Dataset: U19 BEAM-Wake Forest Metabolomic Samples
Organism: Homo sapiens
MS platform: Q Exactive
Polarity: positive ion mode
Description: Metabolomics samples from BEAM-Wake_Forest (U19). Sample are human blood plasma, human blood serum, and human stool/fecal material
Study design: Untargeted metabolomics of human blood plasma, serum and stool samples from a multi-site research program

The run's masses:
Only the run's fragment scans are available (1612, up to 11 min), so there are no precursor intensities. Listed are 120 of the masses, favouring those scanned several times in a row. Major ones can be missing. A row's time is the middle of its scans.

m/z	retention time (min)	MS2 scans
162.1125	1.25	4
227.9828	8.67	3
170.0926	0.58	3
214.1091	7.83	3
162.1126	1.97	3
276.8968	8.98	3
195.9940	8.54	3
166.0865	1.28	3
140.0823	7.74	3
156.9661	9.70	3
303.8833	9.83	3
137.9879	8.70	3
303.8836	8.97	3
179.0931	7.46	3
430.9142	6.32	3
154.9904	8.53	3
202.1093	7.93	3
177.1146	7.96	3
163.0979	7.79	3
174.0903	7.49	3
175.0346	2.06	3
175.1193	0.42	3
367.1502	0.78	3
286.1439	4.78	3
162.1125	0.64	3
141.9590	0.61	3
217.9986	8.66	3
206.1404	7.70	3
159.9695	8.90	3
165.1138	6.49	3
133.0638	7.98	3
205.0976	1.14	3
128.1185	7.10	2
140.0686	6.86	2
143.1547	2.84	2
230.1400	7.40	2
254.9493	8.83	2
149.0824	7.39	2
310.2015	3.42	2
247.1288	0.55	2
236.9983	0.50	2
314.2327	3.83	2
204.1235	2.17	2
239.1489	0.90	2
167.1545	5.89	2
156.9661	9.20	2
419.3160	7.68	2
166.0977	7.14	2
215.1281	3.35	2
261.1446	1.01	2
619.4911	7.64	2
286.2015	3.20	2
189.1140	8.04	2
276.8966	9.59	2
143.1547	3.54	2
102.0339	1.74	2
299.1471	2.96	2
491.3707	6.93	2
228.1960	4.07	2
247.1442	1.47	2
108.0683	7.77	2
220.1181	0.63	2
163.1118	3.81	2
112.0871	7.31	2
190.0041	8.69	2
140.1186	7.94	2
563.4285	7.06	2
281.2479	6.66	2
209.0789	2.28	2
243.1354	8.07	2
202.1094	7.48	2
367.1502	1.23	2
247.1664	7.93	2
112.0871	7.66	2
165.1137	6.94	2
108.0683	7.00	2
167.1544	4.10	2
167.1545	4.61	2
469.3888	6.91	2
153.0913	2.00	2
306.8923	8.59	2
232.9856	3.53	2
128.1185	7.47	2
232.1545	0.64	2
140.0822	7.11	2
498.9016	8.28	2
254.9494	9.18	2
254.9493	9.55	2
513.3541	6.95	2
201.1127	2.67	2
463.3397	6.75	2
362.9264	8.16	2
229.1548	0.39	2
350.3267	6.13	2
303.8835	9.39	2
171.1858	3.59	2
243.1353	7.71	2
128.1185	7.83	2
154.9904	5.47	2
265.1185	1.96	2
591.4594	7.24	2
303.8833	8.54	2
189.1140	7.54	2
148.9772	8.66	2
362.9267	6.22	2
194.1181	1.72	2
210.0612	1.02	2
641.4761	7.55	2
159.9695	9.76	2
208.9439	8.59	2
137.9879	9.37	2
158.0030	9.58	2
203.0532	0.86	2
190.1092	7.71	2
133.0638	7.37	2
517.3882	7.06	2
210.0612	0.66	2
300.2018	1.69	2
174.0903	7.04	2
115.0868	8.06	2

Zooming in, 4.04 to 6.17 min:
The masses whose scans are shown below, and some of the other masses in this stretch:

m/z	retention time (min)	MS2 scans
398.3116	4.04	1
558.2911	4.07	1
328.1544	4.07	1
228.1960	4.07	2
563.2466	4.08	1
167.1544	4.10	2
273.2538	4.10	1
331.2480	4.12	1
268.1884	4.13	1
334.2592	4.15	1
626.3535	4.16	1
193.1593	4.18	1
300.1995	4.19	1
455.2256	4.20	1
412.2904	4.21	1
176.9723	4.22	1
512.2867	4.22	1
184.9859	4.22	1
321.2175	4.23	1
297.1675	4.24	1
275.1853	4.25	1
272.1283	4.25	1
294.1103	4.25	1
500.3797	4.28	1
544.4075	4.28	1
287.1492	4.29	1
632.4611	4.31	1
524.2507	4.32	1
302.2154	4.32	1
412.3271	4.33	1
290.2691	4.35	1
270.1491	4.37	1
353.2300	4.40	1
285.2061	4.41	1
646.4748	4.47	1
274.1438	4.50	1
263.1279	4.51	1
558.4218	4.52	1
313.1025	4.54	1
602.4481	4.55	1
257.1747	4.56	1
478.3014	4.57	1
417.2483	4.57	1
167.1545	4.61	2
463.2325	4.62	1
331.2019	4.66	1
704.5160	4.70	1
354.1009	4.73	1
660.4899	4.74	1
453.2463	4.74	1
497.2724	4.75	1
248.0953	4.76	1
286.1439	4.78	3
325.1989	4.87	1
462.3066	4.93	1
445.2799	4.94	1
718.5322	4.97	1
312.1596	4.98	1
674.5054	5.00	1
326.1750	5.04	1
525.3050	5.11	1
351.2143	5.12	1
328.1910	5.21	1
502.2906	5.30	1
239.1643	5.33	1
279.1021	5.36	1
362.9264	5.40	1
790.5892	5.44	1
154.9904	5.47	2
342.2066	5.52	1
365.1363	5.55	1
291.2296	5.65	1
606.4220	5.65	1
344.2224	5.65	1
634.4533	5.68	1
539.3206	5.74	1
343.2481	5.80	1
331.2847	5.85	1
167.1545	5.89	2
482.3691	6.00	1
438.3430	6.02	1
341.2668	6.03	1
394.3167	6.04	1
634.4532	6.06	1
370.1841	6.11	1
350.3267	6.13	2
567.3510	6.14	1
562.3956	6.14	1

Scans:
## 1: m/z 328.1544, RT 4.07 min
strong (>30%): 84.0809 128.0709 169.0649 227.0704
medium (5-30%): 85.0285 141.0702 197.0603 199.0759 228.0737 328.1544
C19H22NO4+; most likely C19H21NO4 as [M+H]+. No structure assigned. Class: Benzodioxoles.
Assigned peaks:
328.1544 C19H22NO4+ (precursor)
227.0704 C14H11O3+
199.0759 C13H11O2+
197.0603 C13H9O2+
169.0649 C12H9O+
141.0702 C11H9+
128.0709 C6H10NO2+
85.0285 C4H5O2+
84.0809 C5H10N+

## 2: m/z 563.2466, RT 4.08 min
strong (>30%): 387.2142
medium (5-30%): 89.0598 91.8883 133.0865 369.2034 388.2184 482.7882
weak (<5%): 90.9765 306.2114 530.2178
C27H40NaO11+; most likely C27H40O11 as [M+Na]+. No structure assigned. Another ion of the same compound would help confirm this.
Assigned peaks:
387.2142 C21H32NaO5+
369.2034 C21H30NaO4+
133.0865 C6H13O3+
89.0598 C4H9O2+

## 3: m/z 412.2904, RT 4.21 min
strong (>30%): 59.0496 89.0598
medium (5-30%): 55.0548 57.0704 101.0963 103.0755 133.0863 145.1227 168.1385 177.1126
Formula candidates: C19H42NO8+, score 0.57. Top candidate: [M+NH4]+ of C19H38O8. Under C19H42NO8+: assigned ions: 177.1126 C8H17O4+, 168.1385 C10H18NO+, 145.1227 C8H17O2+, 133.0863 C6H13O3+, 103.0755 C5H11O2+, 101.0963 C6H13O+, 89.0598 C4H9O2+, 59.0496 C3H7O+, 57.0704 C4H9+, 55.0548 C4H7+. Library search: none.

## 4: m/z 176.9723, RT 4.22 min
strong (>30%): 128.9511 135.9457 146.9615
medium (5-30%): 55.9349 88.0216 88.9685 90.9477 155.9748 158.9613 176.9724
Likely inorganic or metal-containing ion.

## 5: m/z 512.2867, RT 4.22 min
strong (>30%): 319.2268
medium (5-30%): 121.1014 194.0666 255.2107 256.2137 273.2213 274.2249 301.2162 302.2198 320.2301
C26H42NO9+; most likely C26H38O9 as [M+NH4]+. No structure assigned.
Assigned peaks:
319.2268 C20H31O3+
301.2162 C20H29O2+
273.2213 C19H29O+
255.2107 C19H27+
194.0666 C6H12NO6+
121.1014 C9H13+

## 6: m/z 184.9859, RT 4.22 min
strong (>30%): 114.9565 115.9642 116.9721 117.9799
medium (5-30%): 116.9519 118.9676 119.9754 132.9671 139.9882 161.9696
Likely inorganic or metal-containing ion.

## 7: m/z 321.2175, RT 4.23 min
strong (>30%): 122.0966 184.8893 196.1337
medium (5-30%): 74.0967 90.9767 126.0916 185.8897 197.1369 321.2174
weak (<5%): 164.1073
C18H29N2O3+; most likely C18H28N2O3 as [M+H]+. No structure assigned. This scan alone may not settle the call.
Assigned peaks:
321.2174 C18H29N2O3+ (precursor)
196.1337 C11H18NO2+
164.1073 C10H14NO+
126.0916 C7H12NO+
122.0966 C8H12N+
74.0967 C4H12N+

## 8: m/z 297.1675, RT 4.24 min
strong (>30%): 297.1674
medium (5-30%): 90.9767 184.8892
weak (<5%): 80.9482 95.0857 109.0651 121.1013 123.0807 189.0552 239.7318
The ion is C14H26NaO5+. Another ion of the same compound would help confirm this.

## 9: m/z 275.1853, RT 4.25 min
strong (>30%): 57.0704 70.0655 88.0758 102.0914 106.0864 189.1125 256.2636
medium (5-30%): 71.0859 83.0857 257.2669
Small ions: 102.0914 C5H12NO+, 88.0758 C4H10NO+, 83.0857 C6H11+, 71.0859 C5H11+, 70.0655 C4H8N+, 57.0704 C4H9+. Often a marker: 70.0655 (proline immonium); isomers are possible. Formula: undetermined. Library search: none.

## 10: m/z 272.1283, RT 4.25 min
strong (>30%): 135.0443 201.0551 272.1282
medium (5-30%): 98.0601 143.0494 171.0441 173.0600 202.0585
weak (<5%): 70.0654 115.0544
[M+H]+ of C16H17NO3. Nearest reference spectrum Piperyline, O=C(C=CC=Cc1ccc2c(c1)OCO2)N1CCCC1; the fit is partial, so an isomer is as likely. Class: Organoheterocyclic compounds / Benzodioxoles.
Assigned peaks:
272.1282 C16H18NO3+ (precursor)
201.0551 C12H9O3+ (loss of C4H9N)
173.0600 C11H9O2+ (loss of C5H9NO)
171.0441 C11H7O2+
143.0494 C10H7O+
135.0443 C8H7O2+
115.0544 C9H7+
98.0601 C5H8NO+

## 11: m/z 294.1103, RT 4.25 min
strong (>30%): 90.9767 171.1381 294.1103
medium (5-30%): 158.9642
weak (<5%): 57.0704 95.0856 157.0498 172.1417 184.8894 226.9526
Comes out with scan 10, and together they fit one molecule, C16H17NO3, as [M+H]+ there and [M+Na]+ here. So this ion is probably C16H17NNaO3+.

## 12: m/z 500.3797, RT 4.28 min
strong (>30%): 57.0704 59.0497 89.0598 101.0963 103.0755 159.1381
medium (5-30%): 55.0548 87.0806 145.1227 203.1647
Tentatively CCCCOCCOCCOCCOCCOCCOCCOCCOCCOCCCC or a related isomer (C24H50O9, [M+NH4]+). Class: Organooxygen compounds.
Ranked candidates for C24H50O9 [M+NH4]+:
CCCCOCCOCCOCCOCCOCCOCCOCCOCCOCCCC 28%
CCCCOCCOCCOCC(C)OCC(C)OCC(C)OCC(C)OCCOCCO (in silico) 3%
other 69%
Assigned peaks:
203.1647 C11H23O3+
159.1381 C9H19O2+
145.1227 C8H17O2+
103.0755 C5H11O2+
101.0963 C6H13O+
89.0598 C4H9O2+
87.0806 C5H11O+
59.0497 C3H7O+
57.0704 C4H9+
55.0548 C4H7+

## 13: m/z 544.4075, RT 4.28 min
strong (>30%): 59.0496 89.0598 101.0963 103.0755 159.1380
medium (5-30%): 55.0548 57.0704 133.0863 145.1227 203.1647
Small ions: 159.1380 C9H19O2+, 145.1227 C8H17O2+, 133.0863 C6H13O3+, 103.0755 C5H11O2+, 101.0963 C6H13O+, 89.0598 C4H9O2+, 59.0496 C3H7O+, 57.0704 C4H9+, 55.0548 C4H7+. Often a marker: 133.0863 (polyethylene glycol unit), 89.0598 (polyethylene glycol unit); isomers are possible. Formula: undetermined. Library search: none.

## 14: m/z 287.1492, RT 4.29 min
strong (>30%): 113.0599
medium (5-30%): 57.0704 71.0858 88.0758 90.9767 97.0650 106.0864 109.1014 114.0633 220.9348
[M+H]+ of C14H22O6; best candidate, uncertain: C=C(C)C(=O)OCCOCCOCCOC(=O)C(=C)C.
Ranked candidates for C14H22O6 [M+H]+:
C=C(C)C(=O)OCCOCCOCCOC(=O)C(=C)C 60%
other 40%
Assigned peaks:
113.0599 C6H9O2+
109.1014 C8H13+
97.0650 C6H9O+
71.0858 C5H11+
57.0704 C4H9+

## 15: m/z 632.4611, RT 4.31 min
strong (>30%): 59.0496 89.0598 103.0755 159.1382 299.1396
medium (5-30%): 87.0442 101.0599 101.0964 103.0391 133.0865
C30H66NO12+; most likely C30H62O12 as [M+NH4]+. No structure assigned. Class: Organooxygen compounds.
Ranked candidates for C30H62O12 [M+NH4]+:
CCCCOCCOCCOCCOCCOCCOCCOCCOCCOCCOCCOCCOCCCC 48%
other 52%
Assigned peaks:
159.1382 C9H19O2+
133.0865 C6H13O3+
103.0755 C5H11O2+
103.0391 C4H7O3+
101.0964 C6H13O+
101.0599 C5H9O2+
89.0598 C4H9O2+
87.0442 C4H7O2+
59.0496 C3H7O+

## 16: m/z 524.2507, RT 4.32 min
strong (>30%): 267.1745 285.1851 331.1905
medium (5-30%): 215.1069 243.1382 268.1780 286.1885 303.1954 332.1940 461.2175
C26H38NO10+; most likely C26H34O10 as [M+NH4]+. No structure assigned. Class: Prenol lipids.
Assigned peaks:
461.2175 C25H33O8+ (loss of CH5NO2)
331.1905 C20H27O4+
303.1954 C19H27O3+
285.1851 C19H25O2+
267.1745 C19H23O+
243.1382 C16H19O2+
215.1069 C14H15O2+

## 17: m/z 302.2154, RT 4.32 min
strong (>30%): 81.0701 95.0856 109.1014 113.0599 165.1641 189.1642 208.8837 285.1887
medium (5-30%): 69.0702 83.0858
Precursor loses NH3 to 285.1887. Small ions: 165.1641 C12H21+, 113.0599 C6H9O2+, 109.1014 C8H13+, 95.0856 C7H11+, 83.0858 C6H11+, 81.0701 C6H9+, 69.0702 C5H9+. Formula candidates: C16H32NO2S+, score 0.45. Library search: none.

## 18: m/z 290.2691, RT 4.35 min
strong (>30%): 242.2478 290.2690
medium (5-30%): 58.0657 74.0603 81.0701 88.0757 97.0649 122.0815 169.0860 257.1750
Best ion formula, uncertain: C16H36NO3+.
Assigned peaks:
290.2690 C16H36NO3+ (precursor)
242.2478 C15H32NO+ (loss of CH4O2)
122.0815 C4H12NO3+
97.0649 C6H9O+
88.0757 C4H10NO+
81.0701 C6H9+
74.0603 C3H8NO+
58.0657 C3H8N+

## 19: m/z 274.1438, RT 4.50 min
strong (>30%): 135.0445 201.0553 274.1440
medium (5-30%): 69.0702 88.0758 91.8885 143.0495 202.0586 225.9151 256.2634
Level 3: C16H19NO3 | [M+H]+ | Piperlonguminine or isomer | CC(C)CNC(=O)C=CC=Cc1ccc2c(c1)OCO2. Belongs to Organoheterocyclic compounds > Benzodioxoles.
Assigned peaks:
274.1440 C16H20NO3+ (precursor)
201.0553 C12H9O3+ (loss of C4H11N)
143.0495 C10H7O+
135.0445 C8H7O2+

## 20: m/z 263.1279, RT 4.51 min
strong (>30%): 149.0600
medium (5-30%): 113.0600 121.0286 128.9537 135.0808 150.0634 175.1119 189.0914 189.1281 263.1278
The ion is C15H19O4+.
Assigned peaks:
263.1278 C15H19O4+ (precursor)
189.1281 C13H17O+ (loss of C2H2O3)
189.0914 C12H13O2+ (loss of C3H6O2)
175.1119 C12H15O+ (loss of C3H4O3)
149.0600 C9H9O2+
135.0808 C9H11O+
121.0286 C7H5O2+
113.0600 C6H9O2+

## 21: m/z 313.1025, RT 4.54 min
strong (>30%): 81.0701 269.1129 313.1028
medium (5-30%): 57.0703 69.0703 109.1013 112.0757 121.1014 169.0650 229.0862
Precursor loses CO2 to 269.1129. Small ions: 121.1014 C9H13+, 112.0757 C6H10NO+, 109.1013 C8H13+, 81.0701 C6H9+, 69.0703 C5H9+, 57.0703 C4H9+. Formula candidates: C13H17N2O7+, score 0.08. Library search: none.

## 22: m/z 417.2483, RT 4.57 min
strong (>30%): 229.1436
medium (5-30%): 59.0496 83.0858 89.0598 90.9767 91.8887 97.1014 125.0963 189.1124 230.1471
C21H37O8+; most likely C21H36O8 as [M+H]+. No structure assigned.
Ranked candidates for C21H36O8 [M+H]+:
9-[2-(8-carboxyoctanoyloxy)propoxy]-9-oxononanoic acid, CC(COC(=O)CCCCCCCC(=O)O)OC(=O)CCCCCCCC(=O)O 22%
O=C(O)CCCCCCCC(=O)OCCCOC(=O)CCCCCCCC(=O)O (in silico) 7%
other 71%
Assigned peaks:
229.1436 C12H21O4+
189.1124 C9H17O4+
125.0963 C8H13O+
97.1014 C7H13+
89.0598 C4H9O2+
83.0858 C6H11+
59.0496 C3H7O+

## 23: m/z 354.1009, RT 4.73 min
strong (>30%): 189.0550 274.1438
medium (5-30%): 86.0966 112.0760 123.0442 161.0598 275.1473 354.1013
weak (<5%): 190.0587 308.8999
C16H20NO6S+; most likely C16H19NO6S as [M+H]+. No structure assigned.
Ranked candidates for C16H19NO6S [M+H]+:
O=C(C=CC=Cc1ccc(O)c(OS(=O)(=O)O)c1)N1CCCCC1 (in silico) 8%
O=C(C=CC=Cc1ccc(OS(=O)(=O)O)c(O)c1)N1CCCCC1 (in silico) 7%
other 85%
Assigned peaks:
354.1013 C16H20NO6S+ (precursor)
274.1438 C16H20NO3+ (loss of SO3)
189.0550 C11H9O3+
161.0598 C10H9O2+
123.0442 C7H7O2+
112.0760 C6H10NO+
86.0966 C5H12N+

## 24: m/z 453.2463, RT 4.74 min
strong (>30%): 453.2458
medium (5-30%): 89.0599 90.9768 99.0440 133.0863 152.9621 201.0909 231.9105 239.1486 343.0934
C22H38NaO8+; most likely C22H38O8 as [M+Na]+. No structure assigned. Another ion of the same compound would help confirm this.
Assigned peaks:
453.2458 C22H38NaO8+ (precursor)
239.1486 C10H23O6+
201.0909 C13H13O2+
133.0863 C6H13O3+
99.0440 C5H7O2+
89.0599 C4H9O2+

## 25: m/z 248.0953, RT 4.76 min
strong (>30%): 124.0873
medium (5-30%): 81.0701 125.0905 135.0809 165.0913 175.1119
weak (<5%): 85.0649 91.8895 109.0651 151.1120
Small ions: 81.0701 C6H9+. Formula candidates: C13H15ClN3+, score 0.09. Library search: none.

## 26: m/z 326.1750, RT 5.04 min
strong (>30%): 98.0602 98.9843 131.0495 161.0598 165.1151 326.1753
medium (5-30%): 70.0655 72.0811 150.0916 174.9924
Likely O=C(C=CC=CCCC=Cc1ccc2c(c1)OCO2)N1CCCC1 (C20H23NO3, [M+H]+). Class: Benzodioxoles.
Ranked candidates for C20H23NO3 [M+H]+:
O=C(C=CC=CCCC=Cc1ccc2c(c1)OCO2)N1CCCC1 71%
other 29%
Assigned peaks:
326.1753 C20H24NO3+ (precursor)
165.1151 C10H15NO+•
161.0598 C10H9O2+ (piece *CC=Cc1ccc2c(c1)OCO2)
150.0916 C9H12NO+ (piece *C=CC=CC(=O)N1CCCC1)
131.0495 C9H7O+
98.0602 C5H8NO+ (piece *C(=O)N1CCCC1)
72.0811 C4H10N+ (piece *N1CCCC1)
70.0655 C4H8N+ pyrrolinium (proline/pyrrolidine immonium)

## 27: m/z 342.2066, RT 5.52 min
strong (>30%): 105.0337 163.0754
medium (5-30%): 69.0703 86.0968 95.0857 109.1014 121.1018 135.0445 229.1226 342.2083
The ion is C21H28NO3+. Class: Benzodioxoles.
Assigned peaks:
342.2083 C21H28NO3+ (precursor)
229.1226 C15H17O2+
163.0754 C10H11O2+
135.0445 C8H7O2+
121.1018 C9H13+
109.1014 C8H13+
105.0337 C7H5O+
95.0857 C7H11+
86.0968 C5H12N+
69.0703 C5H9+

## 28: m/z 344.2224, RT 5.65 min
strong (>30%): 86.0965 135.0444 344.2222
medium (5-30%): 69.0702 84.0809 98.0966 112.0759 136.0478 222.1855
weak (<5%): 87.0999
[M+H]+, C21H29NO3, O=C(CCCCCCC=Cc1ccc2c(c1)OCO2)N1CCCCC1, Piperolein B [level 2]. Belongs to Organoheterocyclic compounds > Benzodioxoles.
Assigned peaks:
344.2222 C21H30NO3+ (precursor)
222.1855 C14H24NO+ (piece *C=CCCCCCCC(=O)N1CCCCC1)
135.0444 C8H7O2+
112.0759 C6H10NO+ (piece *C(=O)N1CCCCC1)
98.0966 C6H12N+
86.0965 C5H12N+ (piece *N1CCCCC1)
84.0809 C5H10N+ tetrahydropyridinium (piperidine type)
69.0702 C5H9+

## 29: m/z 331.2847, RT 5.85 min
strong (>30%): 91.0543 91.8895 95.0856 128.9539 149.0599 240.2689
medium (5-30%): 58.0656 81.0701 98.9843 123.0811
C19H39O4+; most likely C19H38O4 as [M+H]+. No structure assigned.

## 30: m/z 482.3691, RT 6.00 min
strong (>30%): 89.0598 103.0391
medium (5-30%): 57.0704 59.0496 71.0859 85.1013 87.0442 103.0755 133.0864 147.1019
C24H52NO8+; most likely C24H48O8 as [M+NH4]+. No structure assigned.
Ranked candidates for C24H48O8 [M+NH4]+:
3,6,9,12,15,18-Hexaoxatriacontanoic acid, CCCCCCCCCCCCOCCOCCOCCOCCOCCOCC(=O)O 24%
CCCCCCCCOCCOCCOCCOCCOCCOCC(=O)OC(C)(C)C 7%
other 69%
Assigned peaks:
147.1019 C7H15O3+
133.0864 C6H13O3+
103.0755 C5H11O2+
103.0391 C4H7O3+
89.0598 C4H9O2+
87.0442 C4H7O2+
85.1013 C6H13+
71.0859 C5H11+
59.0496 C3H7O+
57.0704 C4H9+

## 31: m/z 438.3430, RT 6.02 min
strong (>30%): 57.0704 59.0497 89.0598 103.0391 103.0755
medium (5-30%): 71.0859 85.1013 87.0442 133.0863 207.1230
C22H48NO7+; most likely C22H44O7 as [M+NH4]+. No structure assigned.
Ranked candidates for C22H44O7 [M+NH4]+:
3,6,9,12,15-Pentaoxaheptacosanoicacid, CCCCCCCCCCCCOCCOCCOCCOCCOCC(=O)O 49%
other 51%
Assigned peaks:
207.1230 C9H19O5+
133.0863 C6H13O3+
103.0755 C5H11O2+
103.0391 C4H7O3+
89.0598 C4H9O2+
87.0442 C4H7O2+
85.1013 C6H13+
71.0859 C5H11+
59.0497 C3H7O+
57.0704 C4H9+

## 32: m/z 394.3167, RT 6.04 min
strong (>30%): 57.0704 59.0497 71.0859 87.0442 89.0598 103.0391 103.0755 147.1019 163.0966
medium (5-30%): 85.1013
C20H44NO6+; most likely C20H40O6 as [M+NH4]+. No structure assigned.
Ranked candidates for C20H40O6 [M+NH4]+:
2-[2-[2-(2-dodecoxyethoxy)ethoxy]ethoxy]acetic acid, CCCCCCCCCCCCOCCOCCOCCOCC(=O)O 44%
other 56%
Assigned peaks:
163.0966 C7H15O4+
147.1019 C7H15O3+
103.0755 C5H11O2+
103.0391 C4H7O3+
89.0598 C4H9O2+
87.0442 C4H7O2+
85.1013 C6H13+
71.0859 C5H11+
59.0497 C3H7O+
57.0704 C4H9+

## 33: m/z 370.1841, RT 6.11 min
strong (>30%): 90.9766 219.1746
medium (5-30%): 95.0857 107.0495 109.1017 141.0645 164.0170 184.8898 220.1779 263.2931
C22H28NO2S+; most likely C22H27NO2S as [M+H]+. No structure assigned. Class: Benzothiazoles. This scan alone may not settle the call.
Ranked candidates for C22H27NO2S [M+H]+:
CC(C)(C)CC(C)(C)c1ccc(O)c(Cn2c(=O)sc3ccccc32)c1 (in silico) 14%
other 86%
Assigned peaks:
219.1746 C15H23O+
164.0170 C8H6NOS+
109.1017 C8H13+
107.0495 C7H7O+
95.0857 C7H11+

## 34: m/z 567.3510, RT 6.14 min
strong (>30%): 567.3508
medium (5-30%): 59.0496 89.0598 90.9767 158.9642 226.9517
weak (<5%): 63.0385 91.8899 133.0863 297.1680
Best ion formula, uncertain: C29H52NaO9+. This scan alone may not settle the call.

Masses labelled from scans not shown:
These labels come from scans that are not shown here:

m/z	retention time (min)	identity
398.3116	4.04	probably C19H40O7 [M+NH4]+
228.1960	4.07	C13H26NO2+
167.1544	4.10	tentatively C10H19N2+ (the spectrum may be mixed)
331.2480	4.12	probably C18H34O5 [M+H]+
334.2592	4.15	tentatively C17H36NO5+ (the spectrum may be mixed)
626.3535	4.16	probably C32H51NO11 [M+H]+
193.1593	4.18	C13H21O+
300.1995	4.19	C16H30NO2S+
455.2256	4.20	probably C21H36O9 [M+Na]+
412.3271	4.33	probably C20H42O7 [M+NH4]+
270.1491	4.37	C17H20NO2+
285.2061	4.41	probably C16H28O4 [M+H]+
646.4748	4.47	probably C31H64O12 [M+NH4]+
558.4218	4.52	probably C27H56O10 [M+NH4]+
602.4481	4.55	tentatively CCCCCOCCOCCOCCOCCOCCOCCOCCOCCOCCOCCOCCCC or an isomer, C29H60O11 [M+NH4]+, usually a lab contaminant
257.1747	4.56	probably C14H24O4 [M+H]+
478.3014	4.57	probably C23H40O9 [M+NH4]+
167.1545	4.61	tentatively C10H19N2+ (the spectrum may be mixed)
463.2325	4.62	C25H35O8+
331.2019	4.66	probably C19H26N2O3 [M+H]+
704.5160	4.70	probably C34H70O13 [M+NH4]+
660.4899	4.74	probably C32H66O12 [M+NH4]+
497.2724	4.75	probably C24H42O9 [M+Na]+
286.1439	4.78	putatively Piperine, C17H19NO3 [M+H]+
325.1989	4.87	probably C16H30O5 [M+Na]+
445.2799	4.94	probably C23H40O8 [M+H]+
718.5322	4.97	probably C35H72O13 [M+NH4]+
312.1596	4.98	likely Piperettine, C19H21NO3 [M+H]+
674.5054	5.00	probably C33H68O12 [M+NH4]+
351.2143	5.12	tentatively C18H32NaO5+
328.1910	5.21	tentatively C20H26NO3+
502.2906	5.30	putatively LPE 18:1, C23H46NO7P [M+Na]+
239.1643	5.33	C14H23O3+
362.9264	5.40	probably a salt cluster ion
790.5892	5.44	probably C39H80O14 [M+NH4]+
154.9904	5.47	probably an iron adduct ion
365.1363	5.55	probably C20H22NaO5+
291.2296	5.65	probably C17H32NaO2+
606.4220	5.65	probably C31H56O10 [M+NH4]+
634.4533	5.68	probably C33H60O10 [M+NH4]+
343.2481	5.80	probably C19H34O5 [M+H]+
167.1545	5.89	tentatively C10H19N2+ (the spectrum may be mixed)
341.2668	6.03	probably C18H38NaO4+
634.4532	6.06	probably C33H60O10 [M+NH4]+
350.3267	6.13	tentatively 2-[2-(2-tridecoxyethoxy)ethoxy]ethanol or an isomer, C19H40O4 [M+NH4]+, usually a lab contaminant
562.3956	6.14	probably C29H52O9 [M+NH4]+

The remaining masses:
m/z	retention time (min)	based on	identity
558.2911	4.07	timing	probably [M+NH4]+ of the molecule that gives 563.2466 (C27H40O11)
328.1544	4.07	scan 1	probably C19H21NO4 [M+H]+
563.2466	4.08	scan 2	probably C27H40O11 [M+Na]+
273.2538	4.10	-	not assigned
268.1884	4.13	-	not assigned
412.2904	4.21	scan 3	not assigned
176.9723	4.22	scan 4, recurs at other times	probably an inorganic or metal-containing ion (perhaps background, or a peak's tail)
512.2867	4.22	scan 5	probably C26H38O9 [M+NH4]+
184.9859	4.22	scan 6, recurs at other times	probably an inorganic or metal-containing ion (perhaps background, or a peak's tail)
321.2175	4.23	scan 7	probably C18H28N2O3 [M+H]+
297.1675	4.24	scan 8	probably C14H26NaO5+
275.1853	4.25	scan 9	not assigned
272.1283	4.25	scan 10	tentatively Piperyline or an isomer, C16H17NO3 [M+H]+
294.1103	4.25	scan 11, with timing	probably [M+Na]+ of the molecule that gives 272.1283 (tentatively Piperyline or an isomer)
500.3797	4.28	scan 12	tentatively CCCCOCCOCCOCCOCCOCCOCCOCCOCCOCCCC or an isomer, C24H50O9 [M+NH4]+, usually a lab contaminant
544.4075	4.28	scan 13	not assigned
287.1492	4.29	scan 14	tentatively C=C(C)C(=O)OCCOCCOCCOC(=O)C(=C)C, C14H22O6 [M+H]+, usually a lab contaminant
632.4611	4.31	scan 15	probably C30H62O12 [M+NH4]+
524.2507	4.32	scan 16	probably C26H34O10 [M+NH4]+
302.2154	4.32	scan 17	not assigned
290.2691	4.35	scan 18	tentatively C16H36NO3+
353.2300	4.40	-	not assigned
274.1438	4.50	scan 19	tentatively Piperlonguminine or an isomer, C16H19NO3 [M+H]+
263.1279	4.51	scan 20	C15H19O4+
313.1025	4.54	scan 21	not assigned
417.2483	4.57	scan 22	probably C21H36O8 [M+H]+
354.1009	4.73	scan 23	probably C16H19NO6S [M+H]+
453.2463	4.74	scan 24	probably C22H38O8 [M+Na]+
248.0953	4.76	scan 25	not assigned
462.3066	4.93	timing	probably [M+NH4]+ of the molecule that gives 445.2799 (C23H40O8)
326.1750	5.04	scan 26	likely O=C(C=CC=CCCC=Cc1ccc2c(c1)OCO2)N1CCCC1, C20H23NO3 [M+H]+
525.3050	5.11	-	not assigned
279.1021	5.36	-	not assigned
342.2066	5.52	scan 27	C21H28NO3+
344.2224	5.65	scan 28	putatively Piperolein B, C21H29NO3 [M+H]+
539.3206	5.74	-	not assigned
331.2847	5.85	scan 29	probably C19H38O4 [M+H]+
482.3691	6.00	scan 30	probably C24H48O8 [M+NH4]+, in a PEG-type series, so probably a contaminant
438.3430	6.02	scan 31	probably C22H44O7 [M+NH4]+, in a PEG-type series, so probably a contaminant
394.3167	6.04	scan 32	probably C20H40O6 [M+NH4]+, in a PEG-type series, so probably a contaminant
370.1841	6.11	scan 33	probably C22H27NO2S [M+H]+
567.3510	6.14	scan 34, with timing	probably [M+Na]+ of the molecule that gives 562.3956 (C29H52O9)

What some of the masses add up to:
- At 4.08 min, 2 masses probably come from one molecule, C27H40O11: 563.2466 [M+Na]+ and 558.2911 [M+NH4]+.
- At 4.25 min, 2 masses probably come from one molecule, tentatively Piperyline or an isomer (C16H17NO3): 272.1283 [M+H]+ and 294.1103 [M+Na]+.
- At 4.94 min, 2 masses probably come from one molecule, C23H40O8: 445.2799 [M+H]+ and 462.3066 [M+NH4]+.
- At 6.14 min, 2 masses probably come from one molecule, C29H52O9: 562.3956 [M+NH4]+ and 567.3510 [M+Na]+.